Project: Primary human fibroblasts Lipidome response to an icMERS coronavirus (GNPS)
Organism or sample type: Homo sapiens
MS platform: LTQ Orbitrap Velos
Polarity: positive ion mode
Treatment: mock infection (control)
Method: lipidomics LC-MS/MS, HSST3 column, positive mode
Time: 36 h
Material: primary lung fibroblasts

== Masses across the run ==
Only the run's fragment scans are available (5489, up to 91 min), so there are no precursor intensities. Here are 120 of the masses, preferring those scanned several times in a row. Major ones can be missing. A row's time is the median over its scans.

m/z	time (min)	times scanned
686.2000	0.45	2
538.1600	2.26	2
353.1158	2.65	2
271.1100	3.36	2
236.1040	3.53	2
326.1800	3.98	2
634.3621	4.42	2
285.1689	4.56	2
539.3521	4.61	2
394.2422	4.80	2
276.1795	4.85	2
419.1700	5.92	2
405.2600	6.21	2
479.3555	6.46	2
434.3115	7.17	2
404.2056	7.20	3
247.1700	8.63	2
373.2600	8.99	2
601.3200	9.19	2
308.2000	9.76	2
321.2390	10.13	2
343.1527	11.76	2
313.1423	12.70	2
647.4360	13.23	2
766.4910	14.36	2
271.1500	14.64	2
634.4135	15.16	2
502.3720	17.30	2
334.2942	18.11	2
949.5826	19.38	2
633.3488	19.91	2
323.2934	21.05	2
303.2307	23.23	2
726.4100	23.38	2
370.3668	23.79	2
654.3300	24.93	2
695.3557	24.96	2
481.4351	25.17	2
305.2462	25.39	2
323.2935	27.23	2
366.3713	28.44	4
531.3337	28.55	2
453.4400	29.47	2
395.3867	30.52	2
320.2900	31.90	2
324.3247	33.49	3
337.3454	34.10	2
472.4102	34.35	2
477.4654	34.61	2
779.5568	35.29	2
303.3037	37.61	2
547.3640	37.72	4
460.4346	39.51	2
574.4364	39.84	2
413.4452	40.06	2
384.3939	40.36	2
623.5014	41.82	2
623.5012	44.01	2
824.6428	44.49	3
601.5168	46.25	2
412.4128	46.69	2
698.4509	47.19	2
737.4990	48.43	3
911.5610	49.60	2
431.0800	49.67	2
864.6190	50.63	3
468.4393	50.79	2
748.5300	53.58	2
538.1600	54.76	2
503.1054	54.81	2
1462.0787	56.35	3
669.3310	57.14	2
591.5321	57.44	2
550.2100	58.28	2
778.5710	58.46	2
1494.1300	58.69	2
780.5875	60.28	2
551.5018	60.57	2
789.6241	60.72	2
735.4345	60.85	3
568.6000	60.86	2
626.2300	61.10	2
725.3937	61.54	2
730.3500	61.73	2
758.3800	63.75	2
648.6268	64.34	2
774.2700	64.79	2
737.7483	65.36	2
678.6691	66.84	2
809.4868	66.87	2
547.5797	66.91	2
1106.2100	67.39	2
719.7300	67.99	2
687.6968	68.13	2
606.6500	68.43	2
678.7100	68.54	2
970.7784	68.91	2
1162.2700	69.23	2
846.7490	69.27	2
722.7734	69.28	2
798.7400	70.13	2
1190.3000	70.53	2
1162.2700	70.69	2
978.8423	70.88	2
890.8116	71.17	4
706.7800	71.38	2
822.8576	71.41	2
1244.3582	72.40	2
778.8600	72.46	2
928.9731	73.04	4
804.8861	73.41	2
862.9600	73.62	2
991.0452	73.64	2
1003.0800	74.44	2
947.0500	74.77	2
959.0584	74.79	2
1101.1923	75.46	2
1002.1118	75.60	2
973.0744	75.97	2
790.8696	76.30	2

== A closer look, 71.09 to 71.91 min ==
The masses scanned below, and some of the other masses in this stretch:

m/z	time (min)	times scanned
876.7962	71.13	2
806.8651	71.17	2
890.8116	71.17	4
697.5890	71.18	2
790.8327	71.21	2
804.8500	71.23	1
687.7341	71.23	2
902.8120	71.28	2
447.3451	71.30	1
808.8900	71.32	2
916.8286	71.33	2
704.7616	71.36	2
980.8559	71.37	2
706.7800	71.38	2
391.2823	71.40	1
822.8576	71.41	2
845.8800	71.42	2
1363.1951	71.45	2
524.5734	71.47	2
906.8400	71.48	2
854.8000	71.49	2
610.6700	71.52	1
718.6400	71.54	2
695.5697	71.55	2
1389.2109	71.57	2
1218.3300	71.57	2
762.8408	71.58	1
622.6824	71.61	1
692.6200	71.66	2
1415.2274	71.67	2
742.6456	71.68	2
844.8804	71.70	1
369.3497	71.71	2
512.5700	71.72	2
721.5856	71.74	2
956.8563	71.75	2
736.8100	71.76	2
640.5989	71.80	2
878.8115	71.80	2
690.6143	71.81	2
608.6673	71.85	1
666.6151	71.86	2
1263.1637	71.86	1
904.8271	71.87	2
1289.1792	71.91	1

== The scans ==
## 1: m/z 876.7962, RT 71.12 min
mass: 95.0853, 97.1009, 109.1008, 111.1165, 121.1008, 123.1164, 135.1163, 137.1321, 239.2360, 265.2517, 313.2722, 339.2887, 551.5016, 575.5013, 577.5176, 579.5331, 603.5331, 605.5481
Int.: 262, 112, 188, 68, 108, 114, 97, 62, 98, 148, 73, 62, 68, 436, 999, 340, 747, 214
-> Level 3: TG 52:2 | C55H102O6 | [M+NH4]+. Sum composition; the individual chains are not resolved.
Peaks:
- m/z 95.0853 C7H11+
- m/z 97.1009 C7H13+
- m/z 109.1008 C8H13+
- m/z 111.1165 C8H15+
- m/z 121.1008 C9H13+
- m/z 123.1164 C9H15+
- m/z 135.1163 C10H15+
- m/z 137.1321 C10H17+
- m/z 239.2360 C16H31O+
- m/z 265.2517 C18H33O+
- m/z 313.2722 C19H37O3+
- m/z 339.2887 C21H39O3+
- m/z 551.5016 C35H67O4+
- m/z 575.5013 C37H67O4+
- m/z 577.5176 C37H69O4+
- m/z 579.5331 C37H71O4+
- m/z 603.5331 C39H71O4+
- m/z 605.5481 C39H73O4+

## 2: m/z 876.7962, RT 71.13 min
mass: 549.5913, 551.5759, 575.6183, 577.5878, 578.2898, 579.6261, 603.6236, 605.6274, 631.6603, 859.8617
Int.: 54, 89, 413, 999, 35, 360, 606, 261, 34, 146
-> The ion is C55H106NO6+. This scan alone may not settle the call.

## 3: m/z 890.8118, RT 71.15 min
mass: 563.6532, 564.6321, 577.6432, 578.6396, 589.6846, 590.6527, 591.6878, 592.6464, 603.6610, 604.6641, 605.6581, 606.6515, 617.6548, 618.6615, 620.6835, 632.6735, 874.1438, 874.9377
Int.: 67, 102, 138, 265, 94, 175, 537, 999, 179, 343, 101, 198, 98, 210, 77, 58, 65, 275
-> Best ion formula, uncertain: C56H108NO6+. This scan alone may not settle the call.

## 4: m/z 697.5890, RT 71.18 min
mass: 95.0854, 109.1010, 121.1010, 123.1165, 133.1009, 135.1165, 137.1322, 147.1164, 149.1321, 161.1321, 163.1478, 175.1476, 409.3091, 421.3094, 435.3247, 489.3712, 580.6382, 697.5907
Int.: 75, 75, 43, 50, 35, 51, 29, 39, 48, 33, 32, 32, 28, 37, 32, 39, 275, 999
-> By mass alone: 163.1478 C12H19+, 161.1321 C12H17+, 149.1321 C11H17+, 147.1164 C11H15+, 137.1322 C10H17+, 135.1165 C10H15+, 133.1009 C10H13+, 123.1165 C9H15+, 121.1010 C9H13+, 109.1010 C8H13+, 95.0854 C7H11+. No formula scored well. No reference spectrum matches.

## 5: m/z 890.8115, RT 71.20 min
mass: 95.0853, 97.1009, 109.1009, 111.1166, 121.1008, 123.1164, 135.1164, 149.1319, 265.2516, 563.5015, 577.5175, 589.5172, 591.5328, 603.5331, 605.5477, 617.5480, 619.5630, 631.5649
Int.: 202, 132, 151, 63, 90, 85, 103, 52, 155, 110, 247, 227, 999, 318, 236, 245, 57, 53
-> triacylglycerol; TG 53:2; C56H104O6; [M+NH4]+.
Peaks:
- m/z 95.0853 C7H11+
- m/z 97.1009 C7H13+
- m/z 109.1009 C8H13+
- m/z 111.1166 C8H15+
- m/z 121.1008 C9H13+
- m/z 123.1164 C9H15+
- m/z 135.1164 C10H15+
- m/z 149.1319 C11H17+
- m/z 265.2516 C18H33O+
- m/z 563.5015 C36H67O4+
- m/z 577.5175 C37H69O4+
- m/z 589.5172 C38H69O4+
- m/z 591.5328 C38H71O4+
- m/z 603.5331 C39H71O4+
- m/z 605.5477 C39H73O4+
- m/z 617.5480 C40H73O4+
- m/z 619.5630 C40H75O4+
- m/z 631.5649 C41H75O4+

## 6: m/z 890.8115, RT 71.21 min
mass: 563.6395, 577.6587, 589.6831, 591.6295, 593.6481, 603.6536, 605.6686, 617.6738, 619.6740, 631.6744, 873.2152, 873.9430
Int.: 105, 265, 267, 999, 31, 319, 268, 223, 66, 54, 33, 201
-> Best ion formula, uncertain: C56H108NO6+.

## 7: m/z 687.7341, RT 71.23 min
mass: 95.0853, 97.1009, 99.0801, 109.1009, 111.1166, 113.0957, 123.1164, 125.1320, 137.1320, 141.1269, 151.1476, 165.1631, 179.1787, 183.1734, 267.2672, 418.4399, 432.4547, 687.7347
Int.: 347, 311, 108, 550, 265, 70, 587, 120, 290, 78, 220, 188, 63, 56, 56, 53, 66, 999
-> Tentative formulas, best first: C48H95O+ 0.50. Top candidate: [M+H]+ of C48H94O. Under C48H95O+: assigned ions: 267.2672 C18H35O+, 183.1734 C12H23O+, 179.1787 C13H23+, 165.1631 C12H21+, 151.1476 C11H19+, 141.1269 C9H17O+, 137.1320 C10H17+, 125.1320 C9H17+, 123.1164 C9H15+, 113.0957 C7H13O+, 111.1166 C8H15+, 109.1009 C8H13+, 99.0801 C6H11O+, 97.1009 C7H13+, 95.0853 C7H11+. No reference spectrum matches.

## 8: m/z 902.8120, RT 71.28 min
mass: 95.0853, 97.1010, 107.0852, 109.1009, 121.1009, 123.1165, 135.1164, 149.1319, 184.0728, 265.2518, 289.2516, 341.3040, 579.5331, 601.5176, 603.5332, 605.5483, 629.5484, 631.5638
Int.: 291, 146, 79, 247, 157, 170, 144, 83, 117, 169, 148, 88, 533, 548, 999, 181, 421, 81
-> [M+NH4]+ of TG 54:3, C57H104O6 (rule-based lipid annotation). Only the total of carbons and double bonds is known.
Peaks:
- m/z 95.0853 C7H11+
- m/z 97.1010 C7H13+
- m/z 107.0852 C8H11+
- m/z 109.1009 C8H13+
- m/z 121.1009 C9H13+
- m/z 123.1165 C9H15+
- m/z 135.1164 C10H15+
- m/z 149.1319 C11H17+
- m/z 265.2518 C18H33O+
- m/z 289.2516 C20H33O+
- m/z 341.3040 C21H41O3+
- m/z 579.5331 C37H71O4+
- m/z 601.5176 C39H69O4+
- m/z 603.5332 C39H71O4+
- m/z 605.5483 C39H73O4+
- m/z 629.5484 C41H73O4+
- m/z 631.5638 C41H75O4+

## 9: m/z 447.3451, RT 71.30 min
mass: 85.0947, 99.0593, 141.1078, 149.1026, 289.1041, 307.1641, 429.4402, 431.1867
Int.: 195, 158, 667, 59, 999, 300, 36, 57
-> Best ion formula, uncertain: C28H47O4+. This scan alone may not settle the call. Much of the strong signal is not assigned to this ion.

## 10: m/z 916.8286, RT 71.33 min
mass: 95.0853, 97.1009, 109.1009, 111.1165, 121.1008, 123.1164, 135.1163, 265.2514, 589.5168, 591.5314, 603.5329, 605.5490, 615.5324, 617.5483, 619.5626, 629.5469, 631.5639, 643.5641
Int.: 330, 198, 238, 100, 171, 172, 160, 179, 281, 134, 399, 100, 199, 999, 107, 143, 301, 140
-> triacylglycerol; TG 55:3; C58H106O6; [M+NH4]+. Only the total of carbons and double bonds is known.
Peaks:
- m/z 95.0853 C7H11+
- m/z 97.1009 C7H13+
- m/z 109.1009 C8H13+
- m/z 111.1165 C8H15+
- m/z 121.1008 C9H13+
- m/z 123.1164 C9H15+
- m/z 135.1163 C10H15+
- m/z 265.2514 C18H33O+
- m/z 589.5168 C38H69O4+
- m/z 591.5314 C38H71O4+
- m/z 603.5329 C39H71O4+
- m/z 605.5490 C39H73O4+
- m/z 615.5324 C40H71O4+
- m/z 617.5483 C40H73O4+
- m/z 619.5626 C40H75O4+
- m/z 629.5469 C41H73O4+
- m/z 631.5639 C41H75O4+
- m/z 643.5641 C42H75O4+

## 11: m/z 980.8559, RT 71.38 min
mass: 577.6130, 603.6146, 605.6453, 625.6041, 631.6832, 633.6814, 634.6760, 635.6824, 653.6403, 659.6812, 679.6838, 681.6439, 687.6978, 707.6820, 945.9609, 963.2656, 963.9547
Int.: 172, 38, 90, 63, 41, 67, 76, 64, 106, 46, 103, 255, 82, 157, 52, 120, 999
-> Best ion formula, uncertain: C63H114NO6+. Much of the strong signal is not assigned to this ion.

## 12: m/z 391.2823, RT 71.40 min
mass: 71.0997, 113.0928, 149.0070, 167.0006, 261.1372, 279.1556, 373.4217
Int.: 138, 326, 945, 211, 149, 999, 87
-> Reads as siloxane background ion. This scan alone may not settle the call.

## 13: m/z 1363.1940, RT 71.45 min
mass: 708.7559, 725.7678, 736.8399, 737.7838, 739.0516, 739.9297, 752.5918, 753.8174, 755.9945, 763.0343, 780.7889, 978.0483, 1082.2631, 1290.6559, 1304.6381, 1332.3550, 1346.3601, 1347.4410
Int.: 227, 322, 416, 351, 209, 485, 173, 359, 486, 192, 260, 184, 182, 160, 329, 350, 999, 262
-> Best ion formula, uncertain: C94H156NO4+. Another ion of the same compound would help confirm this. Much of the strong signal is not assigned to this ion.

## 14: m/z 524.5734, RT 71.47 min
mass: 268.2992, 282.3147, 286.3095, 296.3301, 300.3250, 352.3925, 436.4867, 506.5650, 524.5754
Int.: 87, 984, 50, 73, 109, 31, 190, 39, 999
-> Ion C35H74NO+, likely [M]+ of C35H74NO; structure open. Class: Organonitrogen compounds.
Peaks:
- m/z 268.2992 C18H38N+
- m/z 282.3147 C19H40N+
- m/z 286.3095 C18H40NO+
- m/z 296.3301 C20H42N+
- m/z 300.3250 C19H42NO+
- m/z 436.4867 C30H62N+ loss of C5H12O
- m/z 524.5754 precursor

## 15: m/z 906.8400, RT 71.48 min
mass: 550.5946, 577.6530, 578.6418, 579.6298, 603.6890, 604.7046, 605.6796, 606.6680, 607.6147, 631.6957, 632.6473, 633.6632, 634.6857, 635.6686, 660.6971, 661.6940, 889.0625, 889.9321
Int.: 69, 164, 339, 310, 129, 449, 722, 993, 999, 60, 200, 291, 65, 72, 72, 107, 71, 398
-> Best ion formula, uncertain: C57H112NO6+. This scan alone may not settle the call.

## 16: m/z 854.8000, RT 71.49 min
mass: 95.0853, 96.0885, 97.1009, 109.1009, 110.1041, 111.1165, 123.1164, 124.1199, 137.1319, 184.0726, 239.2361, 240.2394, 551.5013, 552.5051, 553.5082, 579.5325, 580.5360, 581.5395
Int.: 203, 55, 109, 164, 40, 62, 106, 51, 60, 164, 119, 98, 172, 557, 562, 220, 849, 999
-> By mass alone: 137.1319 C10H17+, 123.1164 C9H15+, 111.1165 C8H15+, 109.1009 C8H13+, 97.1009 C7H13+, 95.0853 C7H11+. No formula scored well. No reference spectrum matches.

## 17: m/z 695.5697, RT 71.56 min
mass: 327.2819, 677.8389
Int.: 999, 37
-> The ion is C47H76NaO2+. This scan alone may not settle the call. Much of the strong signal is not assigned to this ion.

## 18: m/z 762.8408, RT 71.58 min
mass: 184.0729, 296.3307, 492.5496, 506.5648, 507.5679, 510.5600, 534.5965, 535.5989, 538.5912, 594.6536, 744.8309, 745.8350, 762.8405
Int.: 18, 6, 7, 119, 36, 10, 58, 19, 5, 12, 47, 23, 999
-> [M]+ of C52H108NO; a weak lead is hexadecyl-hydroxy-dioctadecylazanium, CCCCCCCCCCCCCCCCCC[N+](O)(CCCCCCCCCCCCCCCC)CCCCCCCCCCCCCCCCCC or something close to it.
Peaks:
- m/z 296.3307 C20H42N+
- m/z 492.5496 C34H70N+
- m/z 506.5648 C35H72N+
- m/z 510.5600 C34H72NO+
- m/z 534.5965 C37H76N+
- m/z 538.5912 C36H76NO+
- m/z 594.6536 C40H84NO+
- m/z 744.8309 C52H106N+ loss of H2O
- m/z 762.8405 precursor

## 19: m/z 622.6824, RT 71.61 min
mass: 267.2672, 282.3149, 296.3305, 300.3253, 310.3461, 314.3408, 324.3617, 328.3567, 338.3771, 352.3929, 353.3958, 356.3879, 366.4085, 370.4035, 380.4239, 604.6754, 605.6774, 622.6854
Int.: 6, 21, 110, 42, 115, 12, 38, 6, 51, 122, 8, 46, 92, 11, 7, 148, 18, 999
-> Ion C42H88NO+, likely [M+H]+ of C42H87NO; structure open.
Peaks:
- m/z 282.3149 C19H40N+
- m/z 296.3305 C20H42N+
- m/z 300.3253 C19H42NO+
- m/z 310.3461 C21H44N+
- m/z 314.3408 C20H44NO+
- m/z 324.3617 C22H46N+
- m/z 328.3567 C21H46NO+
- m/z 338.3771 C23H48N+
- m/z 352.3929 C24H50N+
- m/z 356.3879 C23H50NO+
- m/z 366.4085 C25H52N+
- m/z 370.4035 C24H52NO+
- m/z 380.4239 C26H54N+
- m/z 604.6754 C42H86N+ loss of H2O
- m/z 622.6854 precursor

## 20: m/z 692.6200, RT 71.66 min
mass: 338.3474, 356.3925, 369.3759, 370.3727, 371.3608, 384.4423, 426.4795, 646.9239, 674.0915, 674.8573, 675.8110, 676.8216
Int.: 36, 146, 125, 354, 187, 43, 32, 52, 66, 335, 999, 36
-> Best ion formula, uncertain: C43H82NO5+. This scan alone may not settle the call.

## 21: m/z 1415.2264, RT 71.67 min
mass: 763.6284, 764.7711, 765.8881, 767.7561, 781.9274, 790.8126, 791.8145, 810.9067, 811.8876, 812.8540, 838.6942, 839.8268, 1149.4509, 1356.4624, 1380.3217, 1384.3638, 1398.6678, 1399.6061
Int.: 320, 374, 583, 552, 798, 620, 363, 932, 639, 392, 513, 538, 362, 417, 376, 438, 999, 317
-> Best ion formula, uncertain: C98H160NO4+. Another ion of the same compound would help confirm this. Much of the strong signal is not assigned to this ion.

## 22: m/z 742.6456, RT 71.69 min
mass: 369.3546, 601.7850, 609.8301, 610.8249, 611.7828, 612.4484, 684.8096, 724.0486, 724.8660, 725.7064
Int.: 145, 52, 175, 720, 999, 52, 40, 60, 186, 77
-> Best ion formula, uncertain: C51H84NO2+. Much of the strong signal is not assigned to this ion.

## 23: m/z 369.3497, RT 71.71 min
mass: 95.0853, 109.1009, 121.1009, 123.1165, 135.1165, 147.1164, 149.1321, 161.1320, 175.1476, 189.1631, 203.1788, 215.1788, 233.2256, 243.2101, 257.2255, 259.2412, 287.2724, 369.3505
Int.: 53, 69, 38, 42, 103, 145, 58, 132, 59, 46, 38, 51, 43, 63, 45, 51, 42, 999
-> The ion is C27H45+. Class: Steroids and steroid derivatives.
Peaks:
- m/z 95.0853 C7H11+
- m/z 109.1009 C8H13+
- m/z 121.1009 C9H13+
- m/z 123.1165 C9H15+
- m/z 135.1165 C10H15+
- m/z 147.1164 C11H15+
- m/z 149.1321 C11H17+
- m/z 161.1320 C12H17+
- m/z 175.1476 C13H19+
- m/z 189.1631 C14H21+
- m/z 203.1788 C15H23+
- m/z 215.1788 C16H23+
- m/z 233.2256 C17H29+
- m/z 243.2101 C18H27+
- m/z 257.2255 C19H29+
- m/z 259.2412 C19H31+
- m/z 287.2724 C21H35+ loss of C6H10
- m/z 369.3505 precursor

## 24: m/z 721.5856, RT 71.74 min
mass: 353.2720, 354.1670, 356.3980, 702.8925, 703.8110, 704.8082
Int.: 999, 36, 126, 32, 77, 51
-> Best ion formula, uncertain: C49H78NaO2+. This scan alone may not settle the call. Much of the strong signal is not assigned to this ion.

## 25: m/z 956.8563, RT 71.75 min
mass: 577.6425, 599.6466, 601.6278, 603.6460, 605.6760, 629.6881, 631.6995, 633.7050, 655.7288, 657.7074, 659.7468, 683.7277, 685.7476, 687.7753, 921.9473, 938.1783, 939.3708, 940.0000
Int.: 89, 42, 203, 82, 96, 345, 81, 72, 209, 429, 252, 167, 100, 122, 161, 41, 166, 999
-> Best ion formula, uncertain: C61H114NO6+. This scan alone may not settle the call.

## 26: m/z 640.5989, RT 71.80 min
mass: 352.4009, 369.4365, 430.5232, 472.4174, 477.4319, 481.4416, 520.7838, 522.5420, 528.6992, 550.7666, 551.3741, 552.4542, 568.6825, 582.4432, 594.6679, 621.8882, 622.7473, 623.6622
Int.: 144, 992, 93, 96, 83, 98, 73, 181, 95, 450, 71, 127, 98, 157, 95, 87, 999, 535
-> Best ion formula, uncertain: C43H78NO2+. This scan alone may not settle the call.

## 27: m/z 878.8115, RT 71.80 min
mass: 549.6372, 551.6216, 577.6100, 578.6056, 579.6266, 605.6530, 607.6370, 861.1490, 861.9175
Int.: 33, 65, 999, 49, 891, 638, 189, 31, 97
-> Best ion formula, uncertain: C55H108NO6+. This scan alone may not settle the call.

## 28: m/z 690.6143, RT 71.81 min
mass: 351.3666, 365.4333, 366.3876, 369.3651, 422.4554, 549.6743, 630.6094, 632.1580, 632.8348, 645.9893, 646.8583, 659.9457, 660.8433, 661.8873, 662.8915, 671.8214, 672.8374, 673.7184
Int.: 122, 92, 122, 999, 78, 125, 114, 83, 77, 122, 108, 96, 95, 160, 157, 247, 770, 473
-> Best ion formula, uncertain: C47H80NO2+. This scan alone may not settle the call.

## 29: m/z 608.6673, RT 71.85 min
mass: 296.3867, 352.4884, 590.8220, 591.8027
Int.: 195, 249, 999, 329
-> Reads as inorganic or metal-containing ion. This scan alone may not settle the call.

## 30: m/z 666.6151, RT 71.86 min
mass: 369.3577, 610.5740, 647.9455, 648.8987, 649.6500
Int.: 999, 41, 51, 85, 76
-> Best ion formula, uncertain: C45H80NO2+. Class: Steroids and steroid derivatives. This scan alone may not settle the call.

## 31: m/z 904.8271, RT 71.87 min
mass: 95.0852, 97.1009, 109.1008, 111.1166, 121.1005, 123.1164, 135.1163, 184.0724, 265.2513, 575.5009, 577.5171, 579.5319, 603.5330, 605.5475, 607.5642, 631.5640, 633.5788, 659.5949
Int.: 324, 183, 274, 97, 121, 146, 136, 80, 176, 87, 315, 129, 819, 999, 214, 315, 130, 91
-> [M+NH4]+ of TG 54:2, C57H106O6 (rule-based lipid annotation). Only the total of carbons and double bonds is known.
Peaks:
- m/z 95.0852 C7H11+
- m/z 97.1009 C7H13+
- m/z 109.1008 C8H13+
- m/z 111.1166 C8H15+
- m/z 121.1005 C9H13+
- m/z 123.1164 C9H15+
- m/z 135.1163 C10H15+
- m/z 265.2513 C18H33O+
- m/z 575.5009 C37H67O4+
- m/z 577.5171 C37H69O4+
- m/z 579.5319 C37H71O4+
- m/z 603.5330 C39H71O4+
- m/z 605.5475 C39H73O4+
- m/z 607.5642 C39H75O4+
- m/z 631.5640 C41H75O4+
- m/z 633.5788 C41H77O4+
- m/z 659.5949 C43H79O4+

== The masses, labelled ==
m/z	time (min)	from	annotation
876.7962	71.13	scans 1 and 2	TG 52:2, C55H102O6 [M+NH4]+
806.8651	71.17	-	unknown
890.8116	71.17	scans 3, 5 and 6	TG 53:2, C56H104O6 [M+NH4]+
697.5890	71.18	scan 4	unknown
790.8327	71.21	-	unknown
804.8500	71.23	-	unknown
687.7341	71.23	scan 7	unknown
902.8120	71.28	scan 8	TG 54:3, C57H104O6 [M+NH4]+
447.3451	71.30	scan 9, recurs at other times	tentatively C28H47O4+ (the spectrum may be mixed) (perhaps background, or a peak's tail)
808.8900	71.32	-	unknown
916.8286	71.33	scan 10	TG 55:3, C58H106O6 [M+NH4]+
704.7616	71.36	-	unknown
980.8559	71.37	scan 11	tentatively C63H114NO6+ (the spectrum may be mixed)
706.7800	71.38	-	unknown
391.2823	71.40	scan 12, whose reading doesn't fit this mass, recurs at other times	unknown (perhaps background, or a peak's tail)
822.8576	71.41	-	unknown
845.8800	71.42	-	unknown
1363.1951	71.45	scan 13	tentatively C94H156NO4+ (the spectrum may be mixed)
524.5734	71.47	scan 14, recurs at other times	probably C35H74NO [M]+ (perhaps background, or a peak's tail)
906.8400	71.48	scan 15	tentatively C57H112NO6+
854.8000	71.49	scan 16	unknown
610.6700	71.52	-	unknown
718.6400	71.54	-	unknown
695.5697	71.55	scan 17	probably C47H76NaO2+ (the spectrum may be mixed)
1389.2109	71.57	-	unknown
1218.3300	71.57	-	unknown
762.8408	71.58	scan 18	tentatively hexadecyl-hydroxy-dioctadecylazanium or an isomer, C52H108NO [M]+, usually a lab contaminant
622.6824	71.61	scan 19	probably C42H87NO [M+H]+
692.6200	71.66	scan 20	tentatively C43H82NO5+
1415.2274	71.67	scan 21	tentatively C98H160NO4+ (the spectrum may be mixed)
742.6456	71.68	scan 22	tentatively C51H84NO2+ (the spectrum may be mixed)
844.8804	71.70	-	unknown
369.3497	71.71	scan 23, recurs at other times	C27H45+ (perhaps background, or a peak's tail)
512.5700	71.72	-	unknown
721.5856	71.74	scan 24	tentatively C49H78NaO2+ (the spectrum may be mixed)
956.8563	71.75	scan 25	tentatively C61H114NO6+
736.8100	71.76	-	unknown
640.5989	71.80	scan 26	tentatively C43H78NO2+
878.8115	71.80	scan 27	tentatively C55H108NO6+
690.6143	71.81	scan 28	tentatively C47H80NO2+
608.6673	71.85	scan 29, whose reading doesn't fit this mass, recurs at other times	unknown (perhaps background, or a peak's tail)
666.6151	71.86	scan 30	tentatively C45H80NO2+
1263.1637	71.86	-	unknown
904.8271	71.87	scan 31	TG 54:2, C57H106O6 [M+NH4]+
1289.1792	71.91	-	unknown